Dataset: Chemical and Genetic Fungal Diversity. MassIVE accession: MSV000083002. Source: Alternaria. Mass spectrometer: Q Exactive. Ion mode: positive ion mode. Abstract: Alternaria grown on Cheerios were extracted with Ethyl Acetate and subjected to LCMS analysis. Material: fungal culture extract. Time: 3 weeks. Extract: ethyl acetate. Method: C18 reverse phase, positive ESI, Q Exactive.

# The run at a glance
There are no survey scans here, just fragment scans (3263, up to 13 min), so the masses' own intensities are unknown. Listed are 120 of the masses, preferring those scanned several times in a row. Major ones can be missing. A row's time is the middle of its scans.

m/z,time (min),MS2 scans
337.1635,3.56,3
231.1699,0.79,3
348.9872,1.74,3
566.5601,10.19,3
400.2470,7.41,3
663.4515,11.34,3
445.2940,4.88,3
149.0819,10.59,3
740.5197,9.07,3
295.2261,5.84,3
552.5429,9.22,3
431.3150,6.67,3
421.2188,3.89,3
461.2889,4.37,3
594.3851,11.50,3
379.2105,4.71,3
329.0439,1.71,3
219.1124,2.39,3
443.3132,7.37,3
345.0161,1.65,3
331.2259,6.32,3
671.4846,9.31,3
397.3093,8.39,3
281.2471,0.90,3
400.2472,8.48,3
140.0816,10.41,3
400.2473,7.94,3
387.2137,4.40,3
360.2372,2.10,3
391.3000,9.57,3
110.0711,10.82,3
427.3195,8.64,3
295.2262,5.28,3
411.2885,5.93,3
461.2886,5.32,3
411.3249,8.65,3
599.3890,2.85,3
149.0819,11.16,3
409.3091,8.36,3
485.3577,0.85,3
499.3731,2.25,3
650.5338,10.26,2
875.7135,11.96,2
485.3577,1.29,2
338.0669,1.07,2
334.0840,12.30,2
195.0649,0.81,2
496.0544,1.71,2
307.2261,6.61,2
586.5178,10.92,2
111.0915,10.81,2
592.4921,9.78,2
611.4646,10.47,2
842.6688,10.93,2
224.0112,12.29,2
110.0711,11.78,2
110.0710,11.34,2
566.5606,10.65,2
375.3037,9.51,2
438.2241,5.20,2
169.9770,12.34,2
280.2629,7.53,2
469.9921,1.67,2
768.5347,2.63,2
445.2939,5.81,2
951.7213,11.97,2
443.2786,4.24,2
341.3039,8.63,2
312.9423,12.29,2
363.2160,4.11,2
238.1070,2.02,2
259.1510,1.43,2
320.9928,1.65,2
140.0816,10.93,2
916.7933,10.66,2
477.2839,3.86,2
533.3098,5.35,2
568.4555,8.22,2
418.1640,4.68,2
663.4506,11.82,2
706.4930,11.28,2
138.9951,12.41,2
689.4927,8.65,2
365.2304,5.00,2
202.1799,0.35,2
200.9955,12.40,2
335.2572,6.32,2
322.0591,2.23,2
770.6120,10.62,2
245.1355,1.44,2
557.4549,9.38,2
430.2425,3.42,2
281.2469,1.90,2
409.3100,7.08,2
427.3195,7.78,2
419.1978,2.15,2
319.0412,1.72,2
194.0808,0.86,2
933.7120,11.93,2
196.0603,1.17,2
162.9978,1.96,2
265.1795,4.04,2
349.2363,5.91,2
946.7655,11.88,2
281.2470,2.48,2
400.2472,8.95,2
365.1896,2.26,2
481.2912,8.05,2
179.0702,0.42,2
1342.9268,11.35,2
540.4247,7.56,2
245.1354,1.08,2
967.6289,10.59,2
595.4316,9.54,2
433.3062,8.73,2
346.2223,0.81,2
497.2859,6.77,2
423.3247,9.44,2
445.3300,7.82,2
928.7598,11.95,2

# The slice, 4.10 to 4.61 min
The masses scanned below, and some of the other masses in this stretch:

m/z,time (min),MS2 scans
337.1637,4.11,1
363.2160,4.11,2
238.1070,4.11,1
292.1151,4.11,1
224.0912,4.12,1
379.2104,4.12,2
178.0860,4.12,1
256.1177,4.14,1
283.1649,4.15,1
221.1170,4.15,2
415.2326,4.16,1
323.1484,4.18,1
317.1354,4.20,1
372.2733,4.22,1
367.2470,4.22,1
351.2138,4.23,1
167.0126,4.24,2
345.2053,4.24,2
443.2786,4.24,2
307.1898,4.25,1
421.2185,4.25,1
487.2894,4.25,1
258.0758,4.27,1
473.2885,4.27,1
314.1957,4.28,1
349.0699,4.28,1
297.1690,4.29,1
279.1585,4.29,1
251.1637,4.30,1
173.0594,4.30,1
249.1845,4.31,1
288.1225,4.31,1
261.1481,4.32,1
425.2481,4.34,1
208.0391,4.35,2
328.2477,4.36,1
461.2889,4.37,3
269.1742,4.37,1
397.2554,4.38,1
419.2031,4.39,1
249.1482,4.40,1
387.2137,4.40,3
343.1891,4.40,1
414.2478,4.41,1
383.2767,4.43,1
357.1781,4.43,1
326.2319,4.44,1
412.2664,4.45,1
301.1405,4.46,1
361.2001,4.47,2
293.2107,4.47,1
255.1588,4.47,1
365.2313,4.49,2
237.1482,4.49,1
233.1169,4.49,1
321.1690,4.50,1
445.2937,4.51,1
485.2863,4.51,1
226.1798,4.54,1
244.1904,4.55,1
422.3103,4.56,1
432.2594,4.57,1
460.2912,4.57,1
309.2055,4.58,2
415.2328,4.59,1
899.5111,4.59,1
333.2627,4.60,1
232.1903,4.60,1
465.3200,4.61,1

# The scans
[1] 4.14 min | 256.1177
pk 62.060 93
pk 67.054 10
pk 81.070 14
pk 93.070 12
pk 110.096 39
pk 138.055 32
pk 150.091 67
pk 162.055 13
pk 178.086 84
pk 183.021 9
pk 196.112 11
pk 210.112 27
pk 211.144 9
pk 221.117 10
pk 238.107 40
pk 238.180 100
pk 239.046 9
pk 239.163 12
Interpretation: Ion C12H18NO5+, likely [M+H]+ of C12H17NO5; structure open.
Peak formulas, by exact mass:
  62.060 C2H8NO+
  67.054 C5H7+
  81.070 C6H9+
  93.070 C7H9+
  110.096 C7H12N+
  138.055 C7H8NO2+
  150.091 C9H12NO+
  162.055 C9H8NO2+
  178.086 C10H12NO2+ (C2H6O3 lost)
  210.112 C11H16NO3+ (CH2O2 lost)
  238.107 C12H16NO4+ (H2O lost)

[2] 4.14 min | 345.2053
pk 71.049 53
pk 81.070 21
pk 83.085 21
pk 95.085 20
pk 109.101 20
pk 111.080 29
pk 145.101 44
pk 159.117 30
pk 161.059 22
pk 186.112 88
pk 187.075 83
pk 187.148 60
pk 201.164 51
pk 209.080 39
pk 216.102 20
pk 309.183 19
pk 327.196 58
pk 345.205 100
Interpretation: Ion C21H29O4+, likely [M+H]+ of C21H28O4; structure open.
Peak formulas, by exact mass:
  71.049 C4H7O+
  81.070 C6H9+
  83.085 C6H11+
  95.085 C7H11+
  109.101 C8H13+
  111.080 C7H11O+
  145.101 C11H13+
  159.117 C12H15+
  161.059 C10H9O2+
  187.075 C12H11O2+
  187.148 C14H19+
  201.164 C15H21+
  209.080 C11H13O4+
  345.205 precursor

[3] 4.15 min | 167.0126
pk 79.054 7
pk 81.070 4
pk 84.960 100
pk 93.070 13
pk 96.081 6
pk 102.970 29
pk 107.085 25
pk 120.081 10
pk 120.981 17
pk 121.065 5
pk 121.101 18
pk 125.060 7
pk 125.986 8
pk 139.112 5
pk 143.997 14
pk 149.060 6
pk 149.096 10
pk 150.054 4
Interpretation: Probably not a sample metabolite as such: calcium adduct ion, CaC5H7N2O2+. This scan alone may not settle the call.

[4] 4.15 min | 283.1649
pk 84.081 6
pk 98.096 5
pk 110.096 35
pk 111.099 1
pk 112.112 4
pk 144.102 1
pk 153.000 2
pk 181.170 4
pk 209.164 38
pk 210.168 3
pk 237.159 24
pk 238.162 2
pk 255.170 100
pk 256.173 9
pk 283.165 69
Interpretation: Ion formula C14H23N2O4+; adduct and structure open. Class: Carboxylic acids and derivatives.
Peak formulas, by exact mass:
  84.081 C5H10N+
  98.096 C6H12N+
  110.096 C7H12N+
  181.170 C11H21N2+
  209.164 C12H21N2O+ (C2H2O3 lost)
  237.159 C13H21N2O2+ (CH2O2 lost)
  255.170 C13H23N2O3+ (CO lost)
  283.165 precursor

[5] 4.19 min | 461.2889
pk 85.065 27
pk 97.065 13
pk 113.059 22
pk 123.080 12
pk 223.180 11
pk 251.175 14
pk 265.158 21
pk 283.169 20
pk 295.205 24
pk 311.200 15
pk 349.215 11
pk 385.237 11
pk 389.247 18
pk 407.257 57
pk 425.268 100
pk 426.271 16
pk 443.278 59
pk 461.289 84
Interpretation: Ion C27H41O6+, likely [M+H]+ of C27H40O6; structure open.
Peak formulas, by exact mass:
  85.065 C5H9O+
  97.065 C6H9O+
  113.059 C6H9O2+
  123.080 C8H11O+
  283.169 C19H23O2+
  295.205 C21H27O+
  311.200 C21H27O2+
  349.215 C24H29O2+
  385.237 C24H33O4+ (C3H8O2 lost)
  389.247 C27H33O2+
  407.257 C27H35O3+ (3 H2O lost)
  425.268 C27H37O4+ (2 H2O lost)
  443.278 C27H39O5+ (H2O lost)
  461.289 precursor

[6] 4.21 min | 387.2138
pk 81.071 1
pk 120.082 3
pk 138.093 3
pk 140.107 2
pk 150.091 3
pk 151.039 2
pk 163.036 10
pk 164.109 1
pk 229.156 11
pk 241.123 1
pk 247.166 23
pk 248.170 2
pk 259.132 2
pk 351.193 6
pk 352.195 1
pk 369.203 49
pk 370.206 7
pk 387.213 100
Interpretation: Ion C21H32NaO5+, likely [M+Na]+ of C21H32O5; structure open.
Candidates for C21H32O5 [M+Na]+, with the chance of each:
  7% BCA 2, CC(=CCCC(C)C1=CCC(C)(O)C1CC1=C(O)C(O)CCC1=O)CO
  7% Talarolutin B, CC1CC(=O)C2=C(O1)OC1(C)CCC3C(C)(C)C(O)CC(O)C3(C)C1C2
  4% Tricycloalternarene 6a, CC(CCC(O)C(C)(C)O)C1=CCC2(C)OC3=C(CC12)C(=O)CCC3O
  82% something else
Peak formulas, by exact mass:
  163.036 C7H8NaO3+
  229.156 C14H22NaO+
  247.166 C14H24NaO2+
  369.203 C21H30NaO4+ (H2O lost)
  387.213 precursor

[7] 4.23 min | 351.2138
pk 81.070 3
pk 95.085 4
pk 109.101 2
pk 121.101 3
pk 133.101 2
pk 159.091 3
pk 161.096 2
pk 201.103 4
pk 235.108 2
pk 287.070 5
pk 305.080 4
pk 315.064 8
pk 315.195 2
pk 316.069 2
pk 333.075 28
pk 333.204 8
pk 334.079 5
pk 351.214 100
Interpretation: Ion C18H32NaO5+, likely [M+Na]+ of C18H32O5; structure open.

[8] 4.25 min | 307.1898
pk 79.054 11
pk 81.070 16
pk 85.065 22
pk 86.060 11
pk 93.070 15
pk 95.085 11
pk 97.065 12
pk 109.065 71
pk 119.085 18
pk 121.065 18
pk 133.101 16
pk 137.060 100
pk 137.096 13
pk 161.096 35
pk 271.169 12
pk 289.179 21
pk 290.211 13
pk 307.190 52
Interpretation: Ion formula C18H27O4+; adduct and structure open.
Peak formulas, by exact mass:
  79.054 C6H7+
  81.070 C6H9+
  85.065 C5H9O+
  93.070 C7H9+
  95.085 C7H11+
  97.065 C6H9O+
  109.065 C7H9O+
  119.085 C9H11+
  121.065 C8H9O+
  133.101 C10H13+
  137.060 C8H9O2+
  137.096 C9H13O+
  161.096 C11H13O+
  271.169 C18H23O2+ (2 H2O lost)
  289.179 C18H25O3+ (H2O lost)
  307.190 precursor

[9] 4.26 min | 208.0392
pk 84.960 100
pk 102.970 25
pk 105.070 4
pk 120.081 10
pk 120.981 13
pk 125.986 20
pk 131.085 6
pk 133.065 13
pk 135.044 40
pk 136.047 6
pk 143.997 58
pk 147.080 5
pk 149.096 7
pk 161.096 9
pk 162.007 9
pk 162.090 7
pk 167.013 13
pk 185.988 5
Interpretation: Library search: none. No confident formula.

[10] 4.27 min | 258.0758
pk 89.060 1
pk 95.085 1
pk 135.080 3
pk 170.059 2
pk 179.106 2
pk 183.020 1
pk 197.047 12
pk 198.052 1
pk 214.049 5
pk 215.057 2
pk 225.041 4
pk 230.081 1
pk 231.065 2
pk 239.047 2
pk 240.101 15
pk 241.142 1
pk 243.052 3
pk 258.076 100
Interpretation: Best ion formula, uncertain: C14H12NO4+.
Candidates for C14H11NO4 [M+H]+, with the chance of each:
  7% 1,3-dihydroxy-5-methoxy-10H-acridin-9-one, COc1cccc2c(=O)c3c(O)cc(O)cc3[nH]c12
  5% 1,3,5-Trihydroxy-10-methylacridone, Cn1c2cc(O)cc(O)c2c(=O)c2cccc(O)c21
  4% 1,3-dihydroxy-8-methoxy-10H-acridin-9-one, COc1cccc2[nH]c3cc(O)cc(O)c3c(=O)c12
  4% 1,3-dihydroxy-7-methoxy-10H-acridin-9-one, COc1ccc2[nH]c3cc(O)cc(O)c3c(=O)c2c1
  4% 1,8-dihydroxy-4-methoxy-10H-acridin-9-one, COc1ccc(O)c2c(=O)c3c(O)cccc3[nH]c12
  76% something else
Peak formulas, by exact mass:
  170.059 C11H8NO+ (C3H4O3 lost)
  197.047 C12H7NO2+•
  214.049 C12H8NO3+ (C2H4O lost)
  215.057 C12H9NO3+•
  225.041 C13H7NO3+•
  230.081 C13H12NO3+ (CO lost)
  231.065 C13H11O4+ (HCN lost)
  243.052 C13H9NO4+•
  258.076 precursor

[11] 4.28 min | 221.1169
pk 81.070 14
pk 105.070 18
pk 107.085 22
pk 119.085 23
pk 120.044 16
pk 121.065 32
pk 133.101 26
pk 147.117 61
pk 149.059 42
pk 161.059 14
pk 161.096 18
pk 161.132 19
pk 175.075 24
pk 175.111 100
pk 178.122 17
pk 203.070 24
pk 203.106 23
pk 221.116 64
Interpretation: Ion formula C13H17O3+; adduct and structure open.
Peak formulas, by exact mass:
  81.070 C6H9+
  105.070 C8H9+
  107.085 C8H11+
  119.085 C9H11+
  121.065 C8H9O+
  133.101 C10H13+ (C3H4O3 lost)
  147.117 C11H15+ (C2H2O3 lost)
  149.059 C9H9O2+ (C4H8O lost)
  161.059 C10H9O2+ (C3H8O lost)
  161.096 C11H13O+ (C2H4O2 lost)
  175.075 C11H11O2+ (C2H6O lost)
  175.111 C12H15O+ (CH2O2 lost)
  203.106 C13H15O2+ (H2O lost)
  221.116 precursor

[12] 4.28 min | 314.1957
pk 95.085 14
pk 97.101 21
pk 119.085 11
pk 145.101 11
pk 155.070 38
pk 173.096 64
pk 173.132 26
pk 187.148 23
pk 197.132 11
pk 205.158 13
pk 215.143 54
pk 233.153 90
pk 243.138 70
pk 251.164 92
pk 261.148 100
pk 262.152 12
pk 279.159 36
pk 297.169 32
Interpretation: Ion C16H28NO5+, likely [M+NH4]+ of C16H24O5; structure open.
Peak formulas, by exact mass:
  95.085 C7H11+
  97.101 C7H13+
  119.085 C9H11+
  145.101 C11H13+
  155.070 C8H11O3+
  173.132 C13H17+
  187.148 C14H19+
  197.132 C15H17+
  205.158 C14H21O+
  215.143 C15H19O+
  233.153 C15H21O2+
  243.138 C16H19O2+
  251.164 C15H23O3+ (CH5NO2 lost)
  261.148 C16H21O3+ (2 H2O + NH3 lost)
  279.159 C16H23O4+ (H2O + NH3 lost)
  297.169 C16H25O5+ (NH3 lost)

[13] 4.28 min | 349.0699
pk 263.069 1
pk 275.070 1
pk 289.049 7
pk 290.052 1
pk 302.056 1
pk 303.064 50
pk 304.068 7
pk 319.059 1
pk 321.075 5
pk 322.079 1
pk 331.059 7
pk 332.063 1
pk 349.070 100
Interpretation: Ion formula C20H13O6+; adduct and structure open.
Peak formulas, by exact mass:
  303.064 C19H11O4+ (CH2O2 lost)
  321.075 C19H13O5+ (CO lost)
  331.059 C20H11O5+ (H2O lost)
  349.070 precursor

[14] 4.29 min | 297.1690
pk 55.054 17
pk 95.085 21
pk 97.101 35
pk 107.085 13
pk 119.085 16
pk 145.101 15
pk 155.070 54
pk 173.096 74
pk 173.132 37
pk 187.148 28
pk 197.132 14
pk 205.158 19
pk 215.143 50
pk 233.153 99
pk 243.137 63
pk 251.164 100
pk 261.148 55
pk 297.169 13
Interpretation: Elutes with scan 12, and the two masses fit one molecule, C16H24O5, as [M+NH4]+ there and [M+H]+ here. The ion is then C16H25O5+.
Peak formulas, by exact mass:
  55.054 C4H7+
  95.085 C7H11+
  97.101 C7H13+
  107.085 C8H11+
  119.085 C9H11+
  145.101 C11H13+
  155.070 C8H11O3+
  173.132 C13H17+
  187.148 C14H19+
  197.132 C15H17+
  205.158 C14H21O+ (C2H4O4 lost)
  215.143 C15H19O+
  233.153 C15H21O2+ (CH2O2 + H2O lost)
  243.137 C16H19O2+ (3 H2O lost)
  251.164 C15H23O3+ (CH2O2 lost)
  261.148 C16H21O3+ (2 H2O lost)
  297.169 precursor

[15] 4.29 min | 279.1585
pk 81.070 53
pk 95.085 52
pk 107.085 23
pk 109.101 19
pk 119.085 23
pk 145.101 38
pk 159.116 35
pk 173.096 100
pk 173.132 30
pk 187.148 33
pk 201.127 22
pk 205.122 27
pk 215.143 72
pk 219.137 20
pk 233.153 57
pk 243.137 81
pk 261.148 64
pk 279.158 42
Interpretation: Elutes with scan 12, and together they fit one molecule, C16H24O5, as [M+NH4]+ there and [M+H-H2O]+ here. That would make the ion C16H23O4+.
Peak formulas, by exact mass:
  81.070 C6H9+
  95.085 C7H11+
  107.085 C8H11+
  109.101 C8H13+
  119.085 C9H11+
  145.101 C11H13+
  159.116 C12H15+
  173.096 C12H13O+
  187.148 C14H19+ (C2H4O4 lost)
  201.127 C14H17O+ (C2H6O3 lost)
  205.122 C13H17O2+ (C3H6O2 lost)
  215.143 C15H19O+ (CH2O2 + H2O lost)
  219.137 C14H19O2+ (C2H4O2 lost)
  233.153 C15H21O2+ (CH2O2 lost)
  243.137 C16H19O2+ (2 H2O lost)
  261.148 C16H21O3+ (H2O lost)
  279.158 precursor

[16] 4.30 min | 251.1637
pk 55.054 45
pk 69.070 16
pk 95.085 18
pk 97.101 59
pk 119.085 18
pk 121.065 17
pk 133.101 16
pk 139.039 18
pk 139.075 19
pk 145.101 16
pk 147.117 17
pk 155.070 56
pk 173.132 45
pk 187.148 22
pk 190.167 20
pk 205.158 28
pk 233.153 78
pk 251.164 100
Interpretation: Ion formula C15H23O3+; adduct and structure open.
Peak formulas, by exact mass:
  55.054 C4H7+
  69.070 C5H9+
  95.085 C7H11+
  97.101 C7H13+
  119.085 C9H11+
  121.065 C8H9O+
  133.101 C10H13+
  139.039 C7H7O3+
  139.075 C8H11O2+
  145.101 C11H13+
  147.117 C11H15+
  155.070 C8H11O3+ (C7H12 lost)
  173.132 C13H17+ (C2H6O3 lost)
  187.148 C14H19+ (CH2O2 + H2O lost)
  205.158 C14H21O+ (CH2O2 lost)
  233.153 C15H21O2+ (H2O lost)
  251.164 precursor

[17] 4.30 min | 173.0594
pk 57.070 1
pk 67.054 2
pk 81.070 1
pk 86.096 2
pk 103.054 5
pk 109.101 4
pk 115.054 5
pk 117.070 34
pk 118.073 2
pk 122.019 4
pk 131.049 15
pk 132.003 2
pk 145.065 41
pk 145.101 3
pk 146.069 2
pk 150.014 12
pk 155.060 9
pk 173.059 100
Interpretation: Ion formula C11H9O2+; adduct and structure open.
Peak formulas, by exact mass:
  103.054 C8H7+ (C3H2O2 lost)
  115.054 C9H7+ (C2H2O2 lost)
  117.070 C9H9+ (C2O2 lost)
  131.049 C9H7O+ (C2H2O lost)
  145.065 C10H9O+ (CO lost)
  173.059 precursor

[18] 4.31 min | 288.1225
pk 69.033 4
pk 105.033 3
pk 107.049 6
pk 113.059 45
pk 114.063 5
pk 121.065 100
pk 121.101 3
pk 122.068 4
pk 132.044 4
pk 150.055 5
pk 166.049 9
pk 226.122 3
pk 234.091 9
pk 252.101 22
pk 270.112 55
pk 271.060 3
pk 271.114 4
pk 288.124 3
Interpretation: Ion C16H18NO4+, likely [M+H]+ of C16H17NO4; structure open.
Peak formulas, by exact mass:
  107.049 C7H7O+
  113.059 C6H9O2+
  121.065 C8H9O+
  132.044 C8H6NO+
  150.055 C8H8NO2+
  166.049 C8H8NO3+
  234.091 C16H12NO+ (3 H2O lost)
  252.101 C16H14NO2+ (2 H2O lost)
  270.112 C16H16NO3+ (H2O lost)
  288.124 precursor

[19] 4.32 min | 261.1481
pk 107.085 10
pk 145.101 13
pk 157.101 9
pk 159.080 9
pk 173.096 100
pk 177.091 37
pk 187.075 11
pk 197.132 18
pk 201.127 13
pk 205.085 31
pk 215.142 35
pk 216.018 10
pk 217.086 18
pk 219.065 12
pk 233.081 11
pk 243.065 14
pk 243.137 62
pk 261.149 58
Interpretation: Elutes with scan 12, and the two masses fit one molecule, C16H24O5, as [M+NH4]+ there and [M+H-2H2O]+ here. That would make the ion C16H21O3+.
Peak formulas, by exact mass:
  107.085 C8H11+
  145.101 C11H13+
  157.101 C12H13+
  159.080 C11H11O+
  173.096 C12H13O+ (C4H8O2 lost)
  177.091 C11H13O2+ (C5H8O lost)
  187.075 C12H11O2+ (C4H10O lost)
  197.132 C15H17+ (CH2O2 + H2O lost)
  201.127 C14H17O+ (C2H4O2 lost)
  205.085 C12H13O3+ (C4H8 lost)
  215.142 C15H19O+ (CH2O2 lost)
  217.086 C13H13O3+ (C3H8 lost)
  243.137 C16H19O2+ (H2O lost)
  261.149 precursor

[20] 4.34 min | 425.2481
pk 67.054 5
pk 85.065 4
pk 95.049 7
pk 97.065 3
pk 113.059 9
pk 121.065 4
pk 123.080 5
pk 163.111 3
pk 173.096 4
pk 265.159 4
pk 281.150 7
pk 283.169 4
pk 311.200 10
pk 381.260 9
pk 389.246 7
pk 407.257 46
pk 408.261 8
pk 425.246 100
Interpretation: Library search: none. No confident formula. Low-mass fragments fit 163.111 C11H15O+, 123.080 C8H11O+, 121.065 C8H9O+, 113.059 C6H9O2+, 97.065 C6H9O+, 95.049 C6H7O+, 85.065 C5H9O+, 67.054 C5H7+.

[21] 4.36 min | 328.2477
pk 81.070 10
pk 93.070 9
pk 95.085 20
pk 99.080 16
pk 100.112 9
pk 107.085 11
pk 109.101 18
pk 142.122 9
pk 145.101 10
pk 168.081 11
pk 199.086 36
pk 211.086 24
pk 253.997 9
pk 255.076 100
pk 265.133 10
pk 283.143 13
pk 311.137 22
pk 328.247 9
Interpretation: Ion C18H34NO4+, likely [M+NH4]+ of C18H30O4; structure open. Much of the strong signal is not assigned to this ion.

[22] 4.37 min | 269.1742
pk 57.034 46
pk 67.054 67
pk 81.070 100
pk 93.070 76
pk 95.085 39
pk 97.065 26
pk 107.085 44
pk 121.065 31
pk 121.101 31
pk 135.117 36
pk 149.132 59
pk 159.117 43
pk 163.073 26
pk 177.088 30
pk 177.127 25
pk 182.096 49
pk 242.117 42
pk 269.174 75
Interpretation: Ion formula C15H25O4+; adduct and structure open.
Peak formulas, by exact mass:
  57.034 C3H5O+
  67.054 C5H7+
  81.070 C6H9+
  93.070 C7H9+
  95.085 C7H11+
  97.065 C6H9O+
  107.085 C8H11+
  121.065 C8H9O+
  135.117 C10H15+
  149.132 C11H17+
  159.117 C12H15+
  177.127 C12H17O+ (C3H8O3 lost)
  269.174 precursor

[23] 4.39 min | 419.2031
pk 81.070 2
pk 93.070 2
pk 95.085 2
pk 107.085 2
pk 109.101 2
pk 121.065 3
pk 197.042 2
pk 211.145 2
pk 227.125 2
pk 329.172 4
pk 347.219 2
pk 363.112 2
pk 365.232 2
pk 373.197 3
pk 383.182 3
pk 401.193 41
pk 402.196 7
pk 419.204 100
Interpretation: Ion C21H32NaO7+, likely [M+Na]+ of C21H32O7; structure open.
Peak formulas, by exact mass:
  81.070 C6H9+
  93.070 C7H9+
  95.085 C7H11+
  109.101 C8H13+
  121.065 C8H9O+
  197.042 C7H10NaO5+
  227.125 C10H20NaO4+
  329.172 C18H26NaO4+ (C3H6O3 lost)
  347.219 C19H32NaO4+ (C2O3 lost)
  373.197 C20H30NaO5+ (CH2O2 lost)
  401.193 C21H30NaO6+ (H2O lost)
  419.204 precursor

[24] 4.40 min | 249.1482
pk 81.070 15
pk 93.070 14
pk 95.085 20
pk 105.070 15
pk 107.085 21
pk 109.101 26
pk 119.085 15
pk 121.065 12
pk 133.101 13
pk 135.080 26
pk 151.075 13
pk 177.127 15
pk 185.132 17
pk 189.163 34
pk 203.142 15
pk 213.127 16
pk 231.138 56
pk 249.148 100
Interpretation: Ion formula C15H21O3+; adduct and structure open.
Peak formulas, by exact mass:
  81.070 C6H9+
  93.070 C7H9+
  95.085 C7H11+
  105.070 C8H9+
  107.085 C8H11+
  109.101 C8H13+
  119.085 C9H11+
  121.065 C8H9O+
  133.101 C10H13+
  135.080 C9H11O+
  151.075 C9H11O2+ (C6H10O lost)
  177.127 C12H17O+ (C3H4O2 lost)
  185.132 C14H17+ (CH2O2 + H2O lost)
  203.142 C14H19O+ (CH2O2 lost)
  213.127 C15H17O+ (2 H2O lost)
  231.138 C15H19O2+ (H2O lost)
  249.148 precursor

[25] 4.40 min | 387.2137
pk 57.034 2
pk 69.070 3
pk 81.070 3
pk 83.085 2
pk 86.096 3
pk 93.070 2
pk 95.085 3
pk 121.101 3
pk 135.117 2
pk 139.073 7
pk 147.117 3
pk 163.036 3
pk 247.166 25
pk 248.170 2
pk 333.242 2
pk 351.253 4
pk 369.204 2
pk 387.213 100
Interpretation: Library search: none. No confident formula. Low-mass fragments fit 147.117 C11H15+, 135.117 C10H15+, 95.085 C7H11+, 93.070 C7H9+, 86.096 C5H12N+, 83.085 C6H11+, 81.070 C6H9+, 69.070 C5H9+, 57.034 C3H5O+.

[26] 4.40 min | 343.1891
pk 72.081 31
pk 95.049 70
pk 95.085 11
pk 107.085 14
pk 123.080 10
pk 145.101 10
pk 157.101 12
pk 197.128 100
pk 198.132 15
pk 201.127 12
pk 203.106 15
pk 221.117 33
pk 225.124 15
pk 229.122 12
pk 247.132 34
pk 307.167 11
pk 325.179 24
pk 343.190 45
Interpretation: Ion formula C21H27O4+; adduct and structure open.
Peak formulas, by exact mass:
  95.049 C6H7O+
  95.085 C7H11+
  107.085 C8H11+
  123.080 C8H11O+
  145.101 C11H13+
  157.101 C12H13+
  201.127 C14H17O+
  203.106 C13H15O2+
  221.117 C13H17O3+
  229.122 C15H17O2+
  247.132 C15H19O3+ (C6H8O lost)
  325.179 C21H25O3+ (H2O lost)
  343.190 precursor

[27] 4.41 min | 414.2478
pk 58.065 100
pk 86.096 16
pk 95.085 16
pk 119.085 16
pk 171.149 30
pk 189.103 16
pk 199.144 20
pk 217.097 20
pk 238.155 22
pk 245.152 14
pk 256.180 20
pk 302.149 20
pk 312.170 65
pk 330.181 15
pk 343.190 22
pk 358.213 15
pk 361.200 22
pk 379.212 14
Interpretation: Appears at about the same time as scan 23, and the two masses fit one molecule, C21H32O7, as [M+Na]+ there and [M+NH4]+ here. So this ion is probably C21H36NO7+.
Peak formulas, by exact mass:
  95.085 C7H11+
  119.085 C9H11+
  238.155 C14H22O3+•
  330.181 C20H26O4+•
  343.190 C21H27O4+
  361.200 C21H29O5+ (2 H2O + NH3 lost)
  379.212 C21H31O6+ (H2O + NH3 lost)

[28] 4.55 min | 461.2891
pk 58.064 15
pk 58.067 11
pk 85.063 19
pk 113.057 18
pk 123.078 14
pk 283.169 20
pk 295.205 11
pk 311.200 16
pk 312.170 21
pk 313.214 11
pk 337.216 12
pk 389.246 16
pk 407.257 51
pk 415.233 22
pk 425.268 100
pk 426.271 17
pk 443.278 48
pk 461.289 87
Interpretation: Ion C27H41O6+, likely [M+H]+ of C27H40O6; structure open.
Peak formulas, by exact mass:
  283.169 C19H23O2+
  295.205 C21H27O+
  311.200 C21H27O2+
  312.170 C20H24O3+•
  389.246 C27H33O2+
  407.257 C27H35O3+ (3 H2O lost)
  425.268 C27H37O4+ (2 H2O lost)
  443.278 C27H39O5+ (H2O lost)
  461.289 precursor

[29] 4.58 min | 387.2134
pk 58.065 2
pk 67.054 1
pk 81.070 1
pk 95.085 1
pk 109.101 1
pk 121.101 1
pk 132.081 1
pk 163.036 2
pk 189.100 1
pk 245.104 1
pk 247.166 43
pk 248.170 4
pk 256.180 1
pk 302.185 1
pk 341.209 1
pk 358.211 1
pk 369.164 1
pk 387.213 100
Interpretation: Ion C21H32NaO5+, likely [M+Na]+ of C21H32O5; structure open.
Candidates for C21H32O5 [M+Na]+, with the chance of each:
  21% Talarolutin B, CC1CC(=O)C2=C(O1)OC1(C)CCC3C(C)(C)C(O)CC(O)C3(C)C1C2
  11% Tricycloalternarene 6a, CC(CCC(O)C(C)(C)O)C1=CCC2(C)OC3=C(CC12)C(=O)CCC3O
  11% Tricycloalternarene E, CC(CO)CCCC(C)C1=CCC2(C)OC3=C(CC12O)C(=O)C(O)CC3
  8% Tricycloalternarene 6b, CC(CCC(O)C(C)(C)O)C1=CCC2(C)OC3=C(CC12)C(=O)C(O)CC3
  49% something else
Peak formulas, by exact mass:
  247.166 C14H24NaO2+
  387.213 precursor

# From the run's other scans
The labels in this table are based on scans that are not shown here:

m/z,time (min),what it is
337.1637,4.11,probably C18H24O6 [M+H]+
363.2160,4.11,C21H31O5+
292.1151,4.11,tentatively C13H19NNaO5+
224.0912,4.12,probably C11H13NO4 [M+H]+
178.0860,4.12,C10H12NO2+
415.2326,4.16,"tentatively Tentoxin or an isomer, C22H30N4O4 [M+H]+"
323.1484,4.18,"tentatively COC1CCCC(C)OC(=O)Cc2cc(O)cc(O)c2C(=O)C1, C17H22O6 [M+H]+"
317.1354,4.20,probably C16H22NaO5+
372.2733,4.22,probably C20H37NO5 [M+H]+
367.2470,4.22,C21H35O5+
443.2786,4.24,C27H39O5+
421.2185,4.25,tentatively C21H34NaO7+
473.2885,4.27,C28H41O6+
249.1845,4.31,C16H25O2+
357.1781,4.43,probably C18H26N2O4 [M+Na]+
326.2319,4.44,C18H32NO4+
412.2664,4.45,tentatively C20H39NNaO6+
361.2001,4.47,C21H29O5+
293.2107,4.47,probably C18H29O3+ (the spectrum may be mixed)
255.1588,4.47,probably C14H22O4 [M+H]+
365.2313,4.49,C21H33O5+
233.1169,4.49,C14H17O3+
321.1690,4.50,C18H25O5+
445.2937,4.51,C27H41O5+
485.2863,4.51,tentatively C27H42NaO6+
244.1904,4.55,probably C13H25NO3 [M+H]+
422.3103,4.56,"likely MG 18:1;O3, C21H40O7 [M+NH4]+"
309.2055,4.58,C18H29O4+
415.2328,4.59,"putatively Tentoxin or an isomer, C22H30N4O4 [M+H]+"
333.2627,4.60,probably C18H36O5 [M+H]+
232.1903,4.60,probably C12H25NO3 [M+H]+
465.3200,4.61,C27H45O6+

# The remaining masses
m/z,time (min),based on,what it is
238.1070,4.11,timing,probably [M+H-H2O]+ of the molecule that gives 256.1177 (C12H17NO5)
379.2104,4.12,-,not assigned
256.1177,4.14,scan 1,probably C12H17NO5 [M+H]+
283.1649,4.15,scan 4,C14H23N2O4+
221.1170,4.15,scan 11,C13H17O3+
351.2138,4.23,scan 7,probably C18H32O5 [M+Na]+
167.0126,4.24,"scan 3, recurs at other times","probably a calcium adduct ion (perhaps background, or a peak's tail)"
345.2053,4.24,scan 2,probably C21H28O4 [M+H]+
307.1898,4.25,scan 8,C18H27O4+
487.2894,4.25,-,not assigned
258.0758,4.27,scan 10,tentatively C14H12NO4+
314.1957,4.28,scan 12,probably C16H24O5 [M+NH4]+
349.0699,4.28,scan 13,C20H13O6+
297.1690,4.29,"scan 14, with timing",probably [M+H]+ of the molecule that gives 314.1957 (C16H24O5)
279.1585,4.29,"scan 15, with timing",probably [M+H-H2O]+ of the molecule that gives 314.1957 (C16H24O5)
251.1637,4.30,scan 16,C15H23O3+
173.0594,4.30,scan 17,C11H9O2+
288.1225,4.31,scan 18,probably C16H17NO4 [M+H]+
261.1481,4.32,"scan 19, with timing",probably [M+H-2H2O]+ of the molecule that gives 314.1957 (C16H24O5)
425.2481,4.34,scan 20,not assigned
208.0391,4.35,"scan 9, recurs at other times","not assigned (perhaps background, or a peak's tail)"
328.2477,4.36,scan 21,probably C18H30O4 [M+NH4]+ (the spectrum may be mixed)
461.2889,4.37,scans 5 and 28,probably C27H40O6 [M+H]+
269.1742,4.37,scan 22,C15H25O4+
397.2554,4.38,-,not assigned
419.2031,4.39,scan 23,probably C21H32O7 [M+Na]+
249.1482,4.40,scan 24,C15H21O3+
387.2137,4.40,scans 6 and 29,probably C21H32O5 [M+Na]+
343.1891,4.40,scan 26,C21H27O4+
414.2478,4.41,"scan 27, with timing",probably [M+NH4]+ of the molecule that gives 419.2031 (C21H32O7)
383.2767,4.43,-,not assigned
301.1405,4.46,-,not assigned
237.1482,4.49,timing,probably [M+H-H2O]+ of the molecule that gives 255.1588 (C14H22O4)
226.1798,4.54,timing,probably [M+H-H2O]+ of the molecule that gives 244.1904 (C13H25NO3)
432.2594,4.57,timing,probably [M+NH4]+ of the molecule that gives 415.2328 (putatively Tentoxin or an isomer)
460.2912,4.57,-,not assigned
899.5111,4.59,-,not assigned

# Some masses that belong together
- At 4.14 min, 2 masses probably come from one molecule, C12H17NO5: 256.1177 [M+H]+ and 238.1070 [M+H-H2O]+.
- At 4.28 min, 4 masses probably come from one molecule, C16H24O5: 314.1957 [M+NH4]+, 297.1690 [M+H]+, 279.1585 [M+H-H2O]+ and 261.1481 [M+H-2H2O]+.
- At 4.39 min, 2 masses probably come from one molecule, C21H32O7: 419.2031 [M+Na]+ and 414.2478 [M+NH4]+.
- At 4.47 min, 2 masses probably come from one molecule, C14H22O4: 255.1588 [M+H]+ and 237.1482 [M+H-H2O]+.
- At 4.55 min, 2 masses probably come from one molecule, C13H25NO3: 244.1904 [M+H]+ and 226.1798 [M+H-H2O]+.
- At 4.59 min, 2 masses probably come from one molecule, putatively Tentoxin or an isomer (C22H30N4O4): 415.2328 [M+H]+ and 432.2594 [M+NH4]+.